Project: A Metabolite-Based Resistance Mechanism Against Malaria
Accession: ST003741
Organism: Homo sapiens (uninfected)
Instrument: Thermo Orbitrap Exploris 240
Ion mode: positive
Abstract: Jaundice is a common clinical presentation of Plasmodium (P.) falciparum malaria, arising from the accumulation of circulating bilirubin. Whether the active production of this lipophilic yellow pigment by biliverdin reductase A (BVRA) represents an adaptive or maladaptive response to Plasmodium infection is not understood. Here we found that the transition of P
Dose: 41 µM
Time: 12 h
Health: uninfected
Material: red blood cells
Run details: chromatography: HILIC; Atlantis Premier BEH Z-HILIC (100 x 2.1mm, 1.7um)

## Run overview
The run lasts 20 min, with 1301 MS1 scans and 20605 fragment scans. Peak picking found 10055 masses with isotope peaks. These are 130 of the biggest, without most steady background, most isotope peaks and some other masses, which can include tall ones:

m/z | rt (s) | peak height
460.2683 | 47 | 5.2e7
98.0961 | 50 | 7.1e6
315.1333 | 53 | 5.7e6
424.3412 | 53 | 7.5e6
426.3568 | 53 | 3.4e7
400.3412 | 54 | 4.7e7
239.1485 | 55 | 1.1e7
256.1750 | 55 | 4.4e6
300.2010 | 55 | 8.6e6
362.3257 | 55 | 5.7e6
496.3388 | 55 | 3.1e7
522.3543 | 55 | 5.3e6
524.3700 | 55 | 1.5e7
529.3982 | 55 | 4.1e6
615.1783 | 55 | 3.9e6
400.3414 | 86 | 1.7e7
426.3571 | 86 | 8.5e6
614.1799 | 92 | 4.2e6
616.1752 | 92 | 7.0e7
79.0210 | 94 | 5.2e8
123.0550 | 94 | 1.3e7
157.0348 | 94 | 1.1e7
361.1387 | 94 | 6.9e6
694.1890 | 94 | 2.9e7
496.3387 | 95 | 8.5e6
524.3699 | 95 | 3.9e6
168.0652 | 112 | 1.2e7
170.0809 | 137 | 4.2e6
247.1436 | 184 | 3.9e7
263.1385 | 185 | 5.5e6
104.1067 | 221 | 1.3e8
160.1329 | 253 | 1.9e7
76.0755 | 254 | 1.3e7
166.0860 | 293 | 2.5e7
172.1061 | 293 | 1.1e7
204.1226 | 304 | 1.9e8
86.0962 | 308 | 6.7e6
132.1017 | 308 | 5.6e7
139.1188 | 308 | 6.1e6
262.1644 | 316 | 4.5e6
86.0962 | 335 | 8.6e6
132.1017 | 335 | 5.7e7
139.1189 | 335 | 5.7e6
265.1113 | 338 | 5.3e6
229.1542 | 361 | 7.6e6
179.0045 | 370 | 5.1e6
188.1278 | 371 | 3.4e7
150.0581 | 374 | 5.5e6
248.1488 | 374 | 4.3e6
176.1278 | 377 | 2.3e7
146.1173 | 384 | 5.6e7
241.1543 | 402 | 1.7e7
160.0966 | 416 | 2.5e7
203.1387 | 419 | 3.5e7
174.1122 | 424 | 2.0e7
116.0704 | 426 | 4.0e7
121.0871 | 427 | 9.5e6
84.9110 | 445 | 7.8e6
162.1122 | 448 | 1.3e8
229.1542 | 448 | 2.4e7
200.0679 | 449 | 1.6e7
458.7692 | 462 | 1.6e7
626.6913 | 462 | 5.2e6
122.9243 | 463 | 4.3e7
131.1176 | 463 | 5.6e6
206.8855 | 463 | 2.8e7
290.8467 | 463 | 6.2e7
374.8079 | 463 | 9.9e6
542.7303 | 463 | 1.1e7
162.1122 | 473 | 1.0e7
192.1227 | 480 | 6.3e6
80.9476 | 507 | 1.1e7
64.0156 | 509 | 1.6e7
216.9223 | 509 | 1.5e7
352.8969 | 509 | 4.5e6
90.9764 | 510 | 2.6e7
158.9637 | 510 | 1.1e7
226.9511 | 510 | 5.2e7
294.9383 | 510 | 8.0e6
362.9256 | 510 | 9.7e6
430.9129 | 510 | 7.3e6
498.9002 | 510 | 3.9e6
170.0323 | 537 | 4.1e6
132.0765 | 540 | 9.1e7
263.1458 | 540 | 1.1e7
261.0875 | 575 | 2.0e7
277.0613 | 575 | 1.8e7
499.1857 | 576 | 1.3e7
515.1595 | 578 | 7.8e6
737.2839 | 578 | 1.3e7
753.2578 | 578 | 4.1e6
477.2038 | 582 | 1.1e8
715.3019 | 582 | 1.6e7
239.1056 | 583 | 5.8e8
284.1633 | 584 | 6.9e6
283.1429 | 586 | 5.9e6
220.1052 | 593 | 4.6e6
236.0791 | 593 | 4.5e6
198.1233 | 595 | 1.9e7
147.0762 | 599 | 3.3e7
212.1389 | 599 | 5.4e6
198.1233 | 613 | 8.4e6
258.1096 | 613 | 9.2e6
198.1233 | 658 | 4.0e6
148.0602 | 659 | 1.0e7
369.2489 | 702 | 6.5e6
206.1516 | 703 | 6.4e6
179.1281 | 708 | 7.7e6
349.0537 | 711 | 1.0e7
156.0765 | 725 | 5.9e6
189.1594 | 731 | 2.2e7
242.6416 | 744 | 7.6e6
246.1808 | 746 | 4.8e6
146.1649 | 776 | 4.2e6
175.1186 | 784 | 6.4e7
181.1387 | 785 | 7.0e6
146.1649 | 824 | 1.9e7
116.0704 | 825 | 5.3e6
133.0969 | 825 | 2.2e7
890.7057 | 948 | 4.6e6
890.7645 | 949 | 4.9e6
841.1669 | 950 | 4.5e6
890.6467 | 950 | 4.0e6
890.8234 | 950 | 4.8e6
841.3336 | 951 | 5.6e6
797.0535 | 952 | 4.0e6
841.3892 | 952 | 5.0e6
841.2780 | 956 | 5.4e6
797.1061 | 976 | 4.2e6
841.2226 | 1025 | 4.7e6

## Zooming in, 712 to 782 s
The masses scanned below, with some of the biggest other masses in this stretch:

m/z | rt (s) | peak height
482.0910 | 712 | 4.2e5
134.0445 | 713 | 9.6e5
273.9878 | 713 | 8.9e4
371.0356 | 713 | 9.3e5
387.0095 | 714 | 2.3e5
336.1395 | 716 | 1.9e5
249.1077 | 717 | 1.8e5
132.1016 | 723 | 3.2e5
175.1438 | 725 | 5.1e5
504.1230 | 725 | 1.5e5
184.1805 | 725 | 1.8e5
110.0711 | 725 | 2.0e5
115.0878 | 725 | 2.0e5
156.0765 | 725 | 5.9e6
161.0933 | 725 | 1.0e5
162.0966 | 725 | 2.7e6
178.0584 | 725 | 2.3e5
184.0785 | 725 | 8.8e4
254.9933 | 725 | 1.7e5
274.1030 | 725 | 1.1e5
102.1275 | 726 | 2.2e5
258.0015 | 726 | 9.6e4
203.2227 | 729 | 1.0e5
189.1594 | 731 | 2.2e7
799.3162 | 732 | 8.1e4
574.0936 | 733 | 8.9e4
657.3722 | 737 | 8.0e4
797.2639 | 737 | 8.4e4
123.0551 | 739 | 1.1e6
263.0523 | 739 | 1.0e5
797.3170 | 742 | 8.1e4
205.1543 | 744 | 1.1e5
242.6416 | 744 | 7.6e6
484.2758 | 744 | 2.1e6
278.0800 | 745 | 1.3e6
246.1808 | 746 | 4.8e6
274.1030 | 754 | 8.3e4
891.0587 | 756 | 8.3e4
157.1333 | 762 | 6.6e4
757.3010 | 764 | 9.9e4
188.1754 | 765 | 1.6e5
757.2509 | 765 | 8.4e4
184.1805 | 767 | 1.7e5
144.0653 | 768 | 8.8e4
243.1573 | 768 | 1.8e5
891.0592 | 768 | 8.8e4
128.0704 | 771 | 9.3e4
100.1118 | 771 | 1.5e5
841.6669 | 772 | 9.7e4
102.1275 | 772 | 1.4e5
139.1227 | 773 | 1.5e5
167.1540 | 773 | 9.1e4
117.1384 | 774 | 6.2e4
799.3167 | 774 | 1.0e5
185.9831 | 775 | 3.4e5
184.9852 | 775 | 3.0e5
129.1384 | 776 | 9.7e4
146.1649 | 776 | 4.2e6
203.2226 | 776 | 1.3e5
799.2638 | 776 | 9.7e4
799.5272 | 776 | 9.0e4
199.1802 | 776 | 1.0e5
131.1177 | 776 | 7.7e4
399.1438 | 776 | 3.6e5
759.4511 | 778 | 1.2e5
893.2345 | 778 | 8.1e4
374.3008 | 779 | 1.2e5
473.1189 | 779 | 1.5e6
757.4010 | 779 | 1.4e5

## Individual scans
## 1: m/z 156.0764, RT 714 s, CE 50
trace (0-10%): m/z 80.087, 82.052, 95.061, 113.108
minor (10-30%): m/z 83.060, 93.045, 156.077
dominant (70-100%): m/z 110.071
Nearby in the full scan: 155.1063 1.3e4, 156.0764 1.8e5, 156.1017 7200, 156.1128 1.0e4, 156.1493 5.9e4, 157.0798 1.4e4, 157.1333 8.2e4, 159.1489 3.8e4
C6H9N3O2, seen as [M+H]+. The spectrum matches histidine, NC(Cc1cnc[nH]1)C(=O)O (MSI level 2).
Assigned peaks: m/z 83.060 C4H7N2+ (*Cc1cnc[nH]1); m/z 93.045 C5H5N2+; m/z 95.061 C5H7N2+; m/z 110.071 C5H8N3+ histidine immonium; m/z 156.077 C6H10N3O2+ (precursor)

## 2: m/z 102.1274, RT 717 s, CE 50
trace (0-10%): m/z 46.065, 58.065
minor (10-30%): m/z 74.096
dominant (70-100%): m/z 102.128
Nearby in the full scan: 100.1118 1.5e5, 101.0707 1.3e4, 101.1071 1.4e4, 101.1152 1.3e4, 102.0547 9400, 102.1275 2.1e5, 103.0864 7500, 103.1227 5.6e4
Composition C6H16N+; not identified further. Class: Organonitrogen compounds. May be an in-source fragment.
Assigned peaks: m/z 46.065 C2H8N+; m/z 58.065 C3H8N+; m/z 74.096 C4H12N+; m/z 102.128 C6H16N+ (precursor)

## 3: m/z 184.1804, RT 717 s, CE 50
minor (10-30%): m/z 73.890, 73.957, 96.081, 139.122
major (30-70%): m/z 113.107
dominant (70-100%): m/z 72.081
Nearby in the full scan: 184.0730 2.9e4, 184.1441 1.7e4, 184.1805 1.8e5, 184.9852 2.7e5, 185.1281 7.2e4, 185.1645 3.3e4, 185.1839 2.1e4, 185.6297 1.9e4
Composition C10H22N3+; not identified further.
Assigned peaks: m/z 72.081 C4H10N+; m/z 96.081 C6H10N+; m/z 113.107 C6H13N2+; m/z 139.122 C8H15N2+

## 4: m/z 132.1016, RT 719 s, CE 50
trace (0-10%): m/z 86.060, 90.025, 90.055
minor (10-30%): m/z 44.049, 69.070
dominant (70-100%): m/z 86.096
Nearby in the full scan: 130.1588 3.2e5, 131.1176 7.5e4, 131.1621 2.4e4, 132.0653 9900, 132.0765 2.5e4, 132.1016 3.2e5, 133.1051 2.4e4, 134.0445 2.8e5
[M+H]+ of C6H13NO2; probably Leucine, CC(C)CC(N)C(=O)O or a near isomer. Class: Carboxylic acids and derivatives.
Assigned peaks: m/z 44.049 C2H6N+; m/z 69.070 C5H9+; m/z 86.060 C4H8NO+; m/z 86.096 C5H12N+

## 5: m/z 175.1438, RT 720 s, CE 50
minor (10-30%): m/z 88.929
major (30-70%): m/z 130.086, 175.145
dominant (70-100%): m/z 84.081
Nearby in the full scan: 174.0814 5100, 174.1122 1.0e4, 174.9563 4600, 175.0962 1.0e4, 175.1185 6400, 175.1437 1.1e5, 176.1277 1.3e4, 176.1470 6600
Likely formula C8H18N2O2 ([M+H]+, ion C8H19N2O2+). Class: Carboxylic acids and derivatives.
Chance of each structure for C8H18N2O2 [M+H]+: N6,N6-Dimethyllysine, CN(C)CCCCC(N)C(=O)O (0.10); other (0.90)
Assigned peaks: m/z 84.081 C5H10N+; m/z 130.086 C6H12NO2+; m/z 175.145 C8H19N2O2+ (precursor)

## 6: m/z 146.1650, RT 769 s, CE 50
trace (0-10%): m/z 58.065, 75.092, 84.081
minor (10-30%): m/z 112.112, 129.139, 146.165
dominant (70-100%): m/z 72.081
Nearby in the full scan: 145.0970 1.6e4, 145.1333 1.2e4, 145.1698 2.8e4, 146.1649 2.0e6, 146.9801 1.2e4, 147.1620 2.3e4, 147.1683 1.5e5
Putatively spermidine (C7H19N3, [M+H]+): C(CCCN)NCCCN.
Assigned peaks: m/z 58.065 C3H8N+; m/z 72.081 C4H10N+ (*CCCCN); m/z 75.092 C3H11N2+; m/z 129.139 C7H17N2+; m/z 146.165 C7H20N3+ (precursor)

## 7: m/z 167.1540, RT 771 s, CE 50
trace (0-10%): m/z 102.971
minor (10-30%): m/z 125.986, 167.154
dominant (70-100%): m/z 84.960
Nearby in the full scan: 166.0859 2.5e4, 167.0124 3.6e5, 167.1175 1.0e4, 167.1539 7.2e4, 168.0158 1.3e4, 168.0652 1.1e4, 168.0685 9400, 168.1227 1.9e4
Likely inorganic or metal-containing ion. This scan alone may not settle the call. The spectrum may be mixed.

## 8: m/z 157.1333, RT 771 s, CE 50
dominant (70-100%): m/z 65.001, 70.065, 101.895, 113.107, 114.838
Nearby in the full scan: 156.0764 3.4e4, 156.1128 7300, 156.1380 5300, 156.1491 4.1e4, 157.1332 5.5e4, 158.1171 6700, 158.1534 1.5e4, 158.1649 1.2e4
Likely formula C8H16N2O ([M+H]+, ion C8H17N2O+). Much of the strong signal is not assigned to this ion.

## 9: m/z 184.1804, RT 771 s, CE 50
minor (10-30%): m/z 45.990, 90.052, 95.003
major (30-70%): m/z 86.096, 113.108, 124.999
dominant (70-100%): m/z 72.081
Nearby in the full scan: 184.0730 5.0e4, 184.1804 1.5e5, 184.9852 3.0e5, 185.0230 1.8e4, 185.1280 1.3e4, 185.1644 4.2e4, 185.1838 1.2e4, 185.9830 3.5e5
Likely formula C10H21N3 ([M+H]+, ion C10H22N3+). This scan alone may not settle the call.
Assigned peaks: m/z 72.081 C4H10N+; m/z 86.096 C5H12N+; m/z 113.108 C6H13N2+

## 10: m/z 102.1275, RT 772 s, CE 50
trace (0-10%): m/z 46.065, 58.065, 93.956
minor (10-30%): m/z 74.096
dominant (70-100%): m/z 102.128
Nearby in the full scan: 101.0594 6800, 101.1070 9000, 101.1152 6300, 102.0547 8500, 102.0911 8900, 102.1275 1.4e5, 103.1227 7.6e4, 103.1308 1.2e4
Likely Triethylamine, CCN(CC)CC (C6H15N, [M+H]+).
Chance of each structure for C6H15N [M+H]+: Triethylamine, CCN(CC)CC (0.71); other (0.29)
Assigned peaks: m/z 46.065 C2H8N+; m/z 58.065 C3H8N+; m/z 74.096 C4H12N+; m/z 102.128 C6H16N+ (precursor)

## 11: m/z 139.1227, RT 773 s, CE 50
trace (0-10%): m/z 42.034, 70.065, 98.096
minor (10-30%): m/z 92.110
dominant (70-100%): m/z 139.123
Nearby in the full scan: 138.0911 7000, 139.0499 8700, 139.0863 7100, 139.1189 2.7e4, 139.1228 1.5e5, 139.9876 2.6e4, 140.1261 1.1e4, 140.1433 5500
Composition C8H15N2+; not identified further.
Assigned peaks: m/z 42.034 C2H4N+; m/z 70.065 C4H8N+; m/z 98.096 C6H12N+; m/z 139.123 C8H15N2+ (precursor)

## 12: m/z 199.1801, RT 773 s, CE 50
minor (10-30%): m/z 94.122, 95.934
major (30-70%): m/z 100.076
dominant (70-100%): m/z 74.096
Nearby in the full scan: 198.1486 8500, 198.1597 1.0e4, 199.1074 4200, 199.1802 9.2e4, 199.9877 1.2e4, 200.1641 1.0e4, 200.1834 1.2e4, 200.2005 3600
Likely formula C11H22N2O ([M+H]+, ion C11H23N2O+).
Chance of each structure for C11H22N2O [M+H]+: 3-cyclohexyl-1,1-diethylurea, CCN(CC)C(=O)NC1CCCCC1 (0.37); other (0.63)
Assigned peaks: m/z 74.096 C4H12N+; m/z 100.076 C5H10NO+

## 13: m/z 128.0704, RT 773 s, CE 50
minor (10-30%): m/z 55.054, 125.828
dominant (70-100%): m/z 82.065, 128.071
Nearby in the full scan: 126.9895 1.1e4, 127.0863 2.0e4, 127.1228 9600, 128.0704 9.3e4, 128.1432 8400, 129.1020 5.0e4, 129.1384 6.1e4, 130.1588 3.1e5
Likely formula C6H9NO2 ([M+H]+, ion C6H10NO2+). Class: Carboxylic acids and derivatives.
Chance of each structure for C6H9NO2 [M+H]+: 2,3,4,5-tetrahydropyridine-2-carboxylic acid, O=C(O)C1CCCC=N1 (0.28); 4-Methylene-proline, C=C1CNC(C(=O)O)C1 (0.11); 4-methyl-2,3-dihydro-1H-pyrrole-2-carboxylic acid, CC1=CNC(C(=O)O)C1 (0.09); other (0.52)
Assigned peaks: m/z 55.054 C4H7+; m/z 82.065 C5H8N+; m/z 128.071 C6H10NO2+ (precursor)

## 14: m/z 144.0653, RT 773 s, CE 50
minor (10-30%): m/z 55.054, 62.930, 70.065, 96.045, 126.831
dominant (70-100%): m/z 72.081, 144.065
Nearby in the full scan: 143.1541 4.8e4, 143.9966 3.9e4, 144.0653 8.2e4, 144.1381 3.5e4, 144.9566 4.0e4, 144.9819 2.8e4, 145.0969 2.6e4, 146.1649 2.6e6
[M+H]+ of C6H9NO3; best candidate, uncertain: Trimethadione, CN1C(=O)OC(C)(C)C1=O. The spectrum may be mixed.
Chance of each structure for C6H9NO3 [M+H]+: Trimethadione, CN1C(=O)OC(C)(C)C1=O (0.53); 3-amino-3,4-dimethyloxolane-2,5-dione, CC1C(=O)OC(=O)C1(C)N (0.05); 3a,4,5,6,7,7a-hexahydro-[1,3]dioxolo[4,5-c]pyridin-2-one, O=C1OC2CCNCC2O1 (0.05); other (0.37)
Assigned peaks: m/z 55.054 C4H7+; m/z 70.065 C4H8N+; m/z 72.081 C4H10N+; m/z 96.045 C5H6NO+; m/z 144.065 C6H10NO3+ (precursor)

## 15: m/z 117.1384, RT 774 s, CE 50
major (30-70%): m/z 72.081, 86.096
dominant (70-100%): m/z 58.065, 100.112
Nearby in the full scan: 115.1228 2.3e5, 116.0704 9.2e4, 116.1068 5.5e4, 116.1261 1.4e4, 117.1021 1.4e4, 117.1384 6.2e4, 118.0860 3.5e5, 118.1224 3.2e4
Likely formula C6H16N2 ([M+H]+, ion C6H17N2+).
Assigned peaks: m/z 58.065 C3H8N+; m/z 72.081 C4H10N+; m/z 86.096 C5H12N+; m/z 100.112 C6H14N+

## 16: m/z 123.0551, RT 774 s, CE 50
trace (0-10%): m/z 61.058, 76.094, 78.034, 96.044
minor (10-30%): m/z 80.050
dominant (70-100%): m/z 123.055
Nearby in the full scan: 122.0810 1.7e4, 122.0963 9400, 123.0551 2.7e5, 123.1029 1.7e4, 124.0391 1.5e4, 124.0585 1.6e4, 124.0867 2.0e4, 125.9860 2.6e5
Likely formula C6H6N2O ([M+H]+, ion C6H7N2O+).
Chance of each structure for C6H6N2O [M+H]+: Nicotinamide, NC(=O)c1cccnc1 (0.48); Isonicotinamide, NC(=O)c1ccncc1 (0.10); other (0.42)
Assigned peaks: m/z 78.034 C5H4N+; m/z 80.050 C5H6N+; m/z 96.044 C5H6NO+; m/z 123.055 C6H7N2O+ (precursor)

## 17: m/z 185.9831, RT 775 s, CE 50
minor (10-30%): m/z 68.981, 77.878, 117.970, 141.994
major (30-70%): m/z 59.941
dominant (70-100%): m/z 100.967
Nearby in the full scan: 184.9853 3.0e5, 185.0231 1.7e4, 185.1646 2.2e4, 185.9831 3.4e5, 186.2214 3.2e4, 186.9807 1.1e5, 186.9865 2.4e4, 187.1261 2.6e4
Likely inorganic or metal-containing ion.

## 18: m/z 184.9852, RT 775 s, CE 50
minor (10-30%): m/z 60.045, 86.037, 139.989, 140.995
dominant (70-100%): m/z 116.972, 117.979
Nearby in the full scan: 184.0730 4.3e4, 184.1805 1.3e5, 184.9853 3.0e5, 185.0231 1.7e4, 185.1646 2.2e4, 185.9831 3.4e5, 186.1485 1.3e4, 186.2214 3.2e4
Likely inorganic or metal-containing ion.

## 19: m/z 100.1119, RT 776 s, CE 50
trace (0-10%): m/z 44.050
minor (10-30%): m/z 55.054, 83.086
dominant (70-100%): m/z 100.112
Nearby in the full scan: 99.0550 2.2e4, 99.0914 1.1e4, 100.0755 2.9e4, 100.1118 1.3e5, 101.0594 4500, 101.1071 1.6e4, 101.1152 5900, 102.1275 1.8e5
Likely formula C6H13N ([M+H]+, ion C6H14N+).
Chance of each structure for C6H13N [M+H]+: Cyclohexylamine, NC1CCCCC1 (0.08); CC1CCCCN1 (0.07); other (0.85)
Assigned peaks: m/z 44.050 C2H6N+; m/z 55.054 C4H7+; m/z 83.086 C6H11+; m/z 100.112 C6H14N+ (precursor)

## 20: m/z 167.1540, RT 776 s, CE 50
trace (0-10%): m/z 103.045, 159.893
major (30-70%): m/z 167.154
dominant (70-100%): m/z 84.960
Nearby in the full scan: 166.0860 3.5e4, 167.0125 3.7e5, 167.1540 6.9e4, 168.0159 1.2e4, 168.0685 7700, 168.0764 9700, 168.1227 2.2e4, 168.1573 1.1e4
Best ion formula, uncertain: C10H19N2+. Much of the strong signal is not assigned to this ion. The spectrum may be mixed.

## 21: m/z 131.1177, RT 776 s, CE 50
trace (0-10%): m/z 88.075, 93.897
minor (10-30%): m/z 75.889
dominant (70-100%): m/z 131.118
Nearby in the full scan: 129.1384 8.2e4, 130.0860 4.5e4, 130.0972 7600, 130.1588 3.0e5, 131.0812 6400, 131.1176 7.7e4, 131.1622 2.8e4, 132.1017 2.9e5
Best ion formula, uncertain: C6H15N2O+.

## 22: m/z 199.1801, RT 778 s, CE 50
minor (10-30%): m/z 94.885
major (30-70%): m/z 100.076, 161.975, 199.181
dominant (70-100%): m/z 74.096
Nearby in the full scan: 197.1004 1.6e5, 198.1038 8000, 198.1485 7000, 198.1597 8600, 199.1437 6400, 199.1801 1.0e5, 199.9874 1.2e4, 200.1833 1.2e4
Likely formula C11H22N2O ([M+H]+, ion C11H23N2O+).
Chance of each structure for C11H22N2O [M+H]+: 3-cyclohexyl-1,1-diethylurea, CCN(CC)C(=O)NC1CCCCC1 (0.36); other (0.64)
Assigned peaks: m/z 74.096 C4H12N+; m/z 100.076 C5H10NO+; m/z 199.181 C11H23N2O+ (precursor)

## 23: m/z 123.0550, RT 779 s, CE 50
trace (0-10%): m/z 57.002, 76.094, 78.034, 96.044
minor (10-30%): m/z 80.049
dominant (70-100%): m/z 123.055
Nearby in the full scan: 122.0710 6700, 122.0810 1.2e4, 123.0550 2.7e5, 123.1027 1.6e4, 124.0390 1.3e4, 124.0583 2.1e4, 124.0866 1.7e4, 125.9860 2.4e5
Tentatively Nicotinamide, NC(=O)c1cccnc1 or a related isomer (C6H6N2O, [M+H]+).
Chance of each structure for C6H6N2O [M+H]+: Nicotinamide, NC(=O)c1cccnc1 (0.49); Isonicotinamide, NC(=O)c1ccncc1 (0.15); other (0.36)
Assigned peaks: m/z 78.034 C5H4N+; m/z 80.049 C5H6N+; m/z 96.044 C5H6NO+; m/z 123.055 C6H7N2O+ (precursor)

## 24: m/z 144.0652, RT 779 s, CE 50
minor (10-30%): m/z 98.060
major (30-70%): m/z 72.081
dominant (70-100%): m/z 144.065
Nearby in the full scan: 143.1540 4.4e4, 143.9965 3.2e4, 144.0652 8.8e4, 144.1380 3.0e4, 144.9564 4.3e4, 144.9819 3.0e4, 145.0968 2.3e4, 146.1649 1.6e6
Likely formula C6H9NO3 ([M+H]+, ion C6H10NO3+). This scan alone may not settle the call.
Chance of each structure for C6H9NO3 [M+H]+: Trimethadione, CN1C(=O)OC(C)(C)C1=O (0.20); other (0.80)
Assigned peaks: m/z 72.081 C4H10N+; m/z 98.060 C5H8NO+; m/z 144.065 C6H10NO3+ (precursor)

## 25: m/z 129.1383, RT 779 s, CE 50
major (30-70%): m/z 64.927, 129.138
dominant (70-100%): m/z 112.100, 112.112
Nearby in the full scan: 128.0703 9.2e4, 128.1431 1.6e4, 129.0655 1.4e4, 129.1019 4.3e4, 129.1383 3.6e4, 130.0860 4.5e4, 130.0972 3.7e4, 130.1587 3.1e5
Comes out with scan 6, and the two masses fit one molecule, C7H19N3, as [M+H]+ there and [M+H-NH3]+ here. So this ion is probably C7H17N2+.

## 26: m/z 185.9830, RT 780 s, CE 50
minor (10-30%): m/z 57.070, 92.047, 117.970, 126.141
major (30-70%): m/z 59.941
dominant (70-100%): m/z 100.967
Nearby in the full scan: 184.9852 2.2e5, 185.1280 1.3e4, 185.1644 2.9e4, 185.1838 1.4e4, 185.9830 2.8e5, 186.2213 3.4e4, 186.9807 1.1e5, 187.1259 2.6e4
Likely inorganic or metal-containing ion.

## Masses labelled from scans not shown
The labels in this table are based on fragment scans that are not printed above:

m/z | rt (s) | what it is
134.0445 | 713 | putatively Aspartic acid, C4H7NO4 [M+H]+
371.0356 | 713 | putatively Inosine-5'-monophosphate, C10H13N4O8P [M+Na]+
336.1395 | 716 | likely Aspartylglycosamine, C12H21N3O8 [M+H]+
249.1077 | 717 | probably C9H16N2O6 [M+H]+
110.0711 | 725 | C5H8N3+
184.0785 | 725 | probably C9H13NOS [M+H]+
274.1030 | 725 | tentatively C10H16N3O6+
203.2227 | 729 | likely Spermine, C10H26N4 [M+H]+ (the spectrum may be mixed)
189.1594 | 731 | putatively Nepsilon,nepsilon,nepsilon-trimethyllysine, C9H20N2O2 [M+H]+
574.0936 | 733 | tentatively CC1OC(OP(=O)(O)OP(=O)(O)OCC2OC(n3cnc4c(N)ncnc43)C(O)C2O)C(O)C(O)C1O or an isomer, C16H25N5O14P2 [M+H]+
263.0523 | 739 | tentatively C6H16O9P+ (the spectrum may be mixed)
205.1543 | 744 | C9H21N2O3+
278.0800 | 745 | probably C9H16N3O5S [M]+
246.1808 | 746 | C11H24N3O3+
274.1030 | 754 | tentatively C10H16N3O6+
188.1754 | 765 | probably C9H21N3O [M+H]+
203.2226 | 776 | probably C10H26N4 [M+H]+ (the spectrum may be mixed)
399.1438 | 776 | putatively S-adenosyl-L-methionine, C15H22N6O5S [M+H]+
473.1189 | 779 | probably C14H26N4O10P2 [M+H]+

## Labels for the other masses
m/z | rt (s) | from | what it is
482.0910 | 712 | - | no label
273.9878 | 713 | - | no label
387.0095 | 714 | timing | probably [M+K]+ of the molecule that gives 371.0356 (putatively Inosine-5'-monophosphate)
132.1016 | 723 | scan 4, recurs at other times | likely Leucine or an isomer, C6H13NO2 [M+H]+ (perhaps background, or a peak's tail)
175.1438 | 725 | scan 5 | probably C8H18N2O2 [M+H]+
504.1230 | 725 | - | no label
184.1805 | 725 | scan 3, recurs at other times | C10H22N3+ (perhaps background, or a peak's tail)
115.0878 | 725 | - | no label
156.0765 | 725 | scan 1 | putatively histidine, C6H9N3O2 [M+H]+
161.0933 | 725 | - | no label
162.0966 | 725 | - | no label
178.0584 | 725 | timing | probably [M+Na]+ of the molecule that gives 156.0765 (putatively histidine)
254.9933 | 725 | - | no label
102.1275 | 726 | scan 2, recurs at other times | C6H16N+ (perhaps background, or a peak's tail)
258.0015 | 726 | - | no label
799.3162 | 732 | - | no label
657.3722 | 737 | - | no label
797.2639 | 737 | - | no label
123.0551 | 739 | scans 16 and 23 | tentatively Nicotinamide or an isomer, C6H6N2O [M+H]+
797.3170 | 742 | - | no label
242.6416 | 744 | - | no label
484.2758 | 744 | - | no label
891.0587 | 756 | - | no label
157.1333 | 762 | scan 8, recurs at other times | probably C8H16N2O [M+H]+ (the spectrum may be mixed) (perhaps background, or a peak's tail)
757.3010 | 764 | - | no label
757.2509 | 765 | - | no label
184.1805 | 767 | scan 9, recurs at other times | probably C10H21N3 [M+H]+ (perhaps background, or a peak's tail)
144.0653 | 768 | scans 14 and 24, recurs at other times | tentatively Trimethadione, C6H9NO3 [M+H]+ (the spectrum may be mixed) (perhaps background, or a peak's tail)
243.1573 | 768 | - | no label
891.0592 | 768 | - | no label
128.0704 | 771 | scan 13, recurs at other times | probably C6H9NO2 [M+H]+ (perhaps background, or a peak's tail)
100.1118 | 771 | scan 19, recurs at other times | probably C6H13N [M+H]+ (perhaps background, or a peak's tail)
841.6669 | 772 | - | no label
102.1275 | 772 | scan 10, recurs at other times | likely Triethylamine, C6H15N [M+H]+, usually a lab contaminant (perhaps background, or a peak's tail)
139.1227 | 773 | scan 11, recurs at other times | C8H15N2+ (perhaps background, or a peak's tail)
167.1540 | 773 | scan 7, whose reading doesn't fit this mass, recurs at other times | no label (perhaps background, or a peak's tail)
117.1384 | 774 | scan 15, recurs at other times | probably C6H16N2 [M+H]+ (perhaps background, or a peak's tail)
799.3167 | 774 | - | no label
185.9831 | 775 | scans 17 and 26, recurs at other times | probably an inorganic or metal-containing ion (perhaps background, or a peak's tail)
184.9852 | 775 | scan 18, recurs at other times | probably an inorganic or metal-containing ion (perhaps background, or a peak's tail)
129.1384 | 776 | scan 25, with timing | probably [M+H-NH3]+ of the molecule that gives 146.1649 (putatively spermidine)
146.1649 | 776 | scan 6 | putatively spermidine, C7H19N3 [M+H]+
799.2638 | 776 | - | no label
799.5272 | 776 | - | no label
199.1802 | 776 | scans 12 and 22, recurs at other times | probably C11H22N2O [M+H]+ (perhaps background, or a peak's tail)
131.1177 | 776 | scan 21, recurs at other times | tentatively C6H15N2O+ (perhaps background, or a peak's tail)
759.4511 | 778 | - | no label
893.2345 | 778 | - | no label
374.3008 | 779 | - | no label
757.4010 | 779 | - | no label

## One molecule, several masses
- At 713 s, 2 masses probably come from one molecule, putatively Inosine-5'-monophosphate (C10H13N4O8P): 371.0356 [M+Na]+ and 387.0095 [M+K]+.
- At 725 s, 2 masses probably come from one molecule, putatively histidine (C6H9N3O2): 156.0765 [M+H]+ and 178.0584 [M+Na]+.
- At 776 s, 2 masses probably come from one molecule, putatively spermidine (C7H19N3): 146.1649 [M+H]+ and 129.1384 [M+H-NH3]+.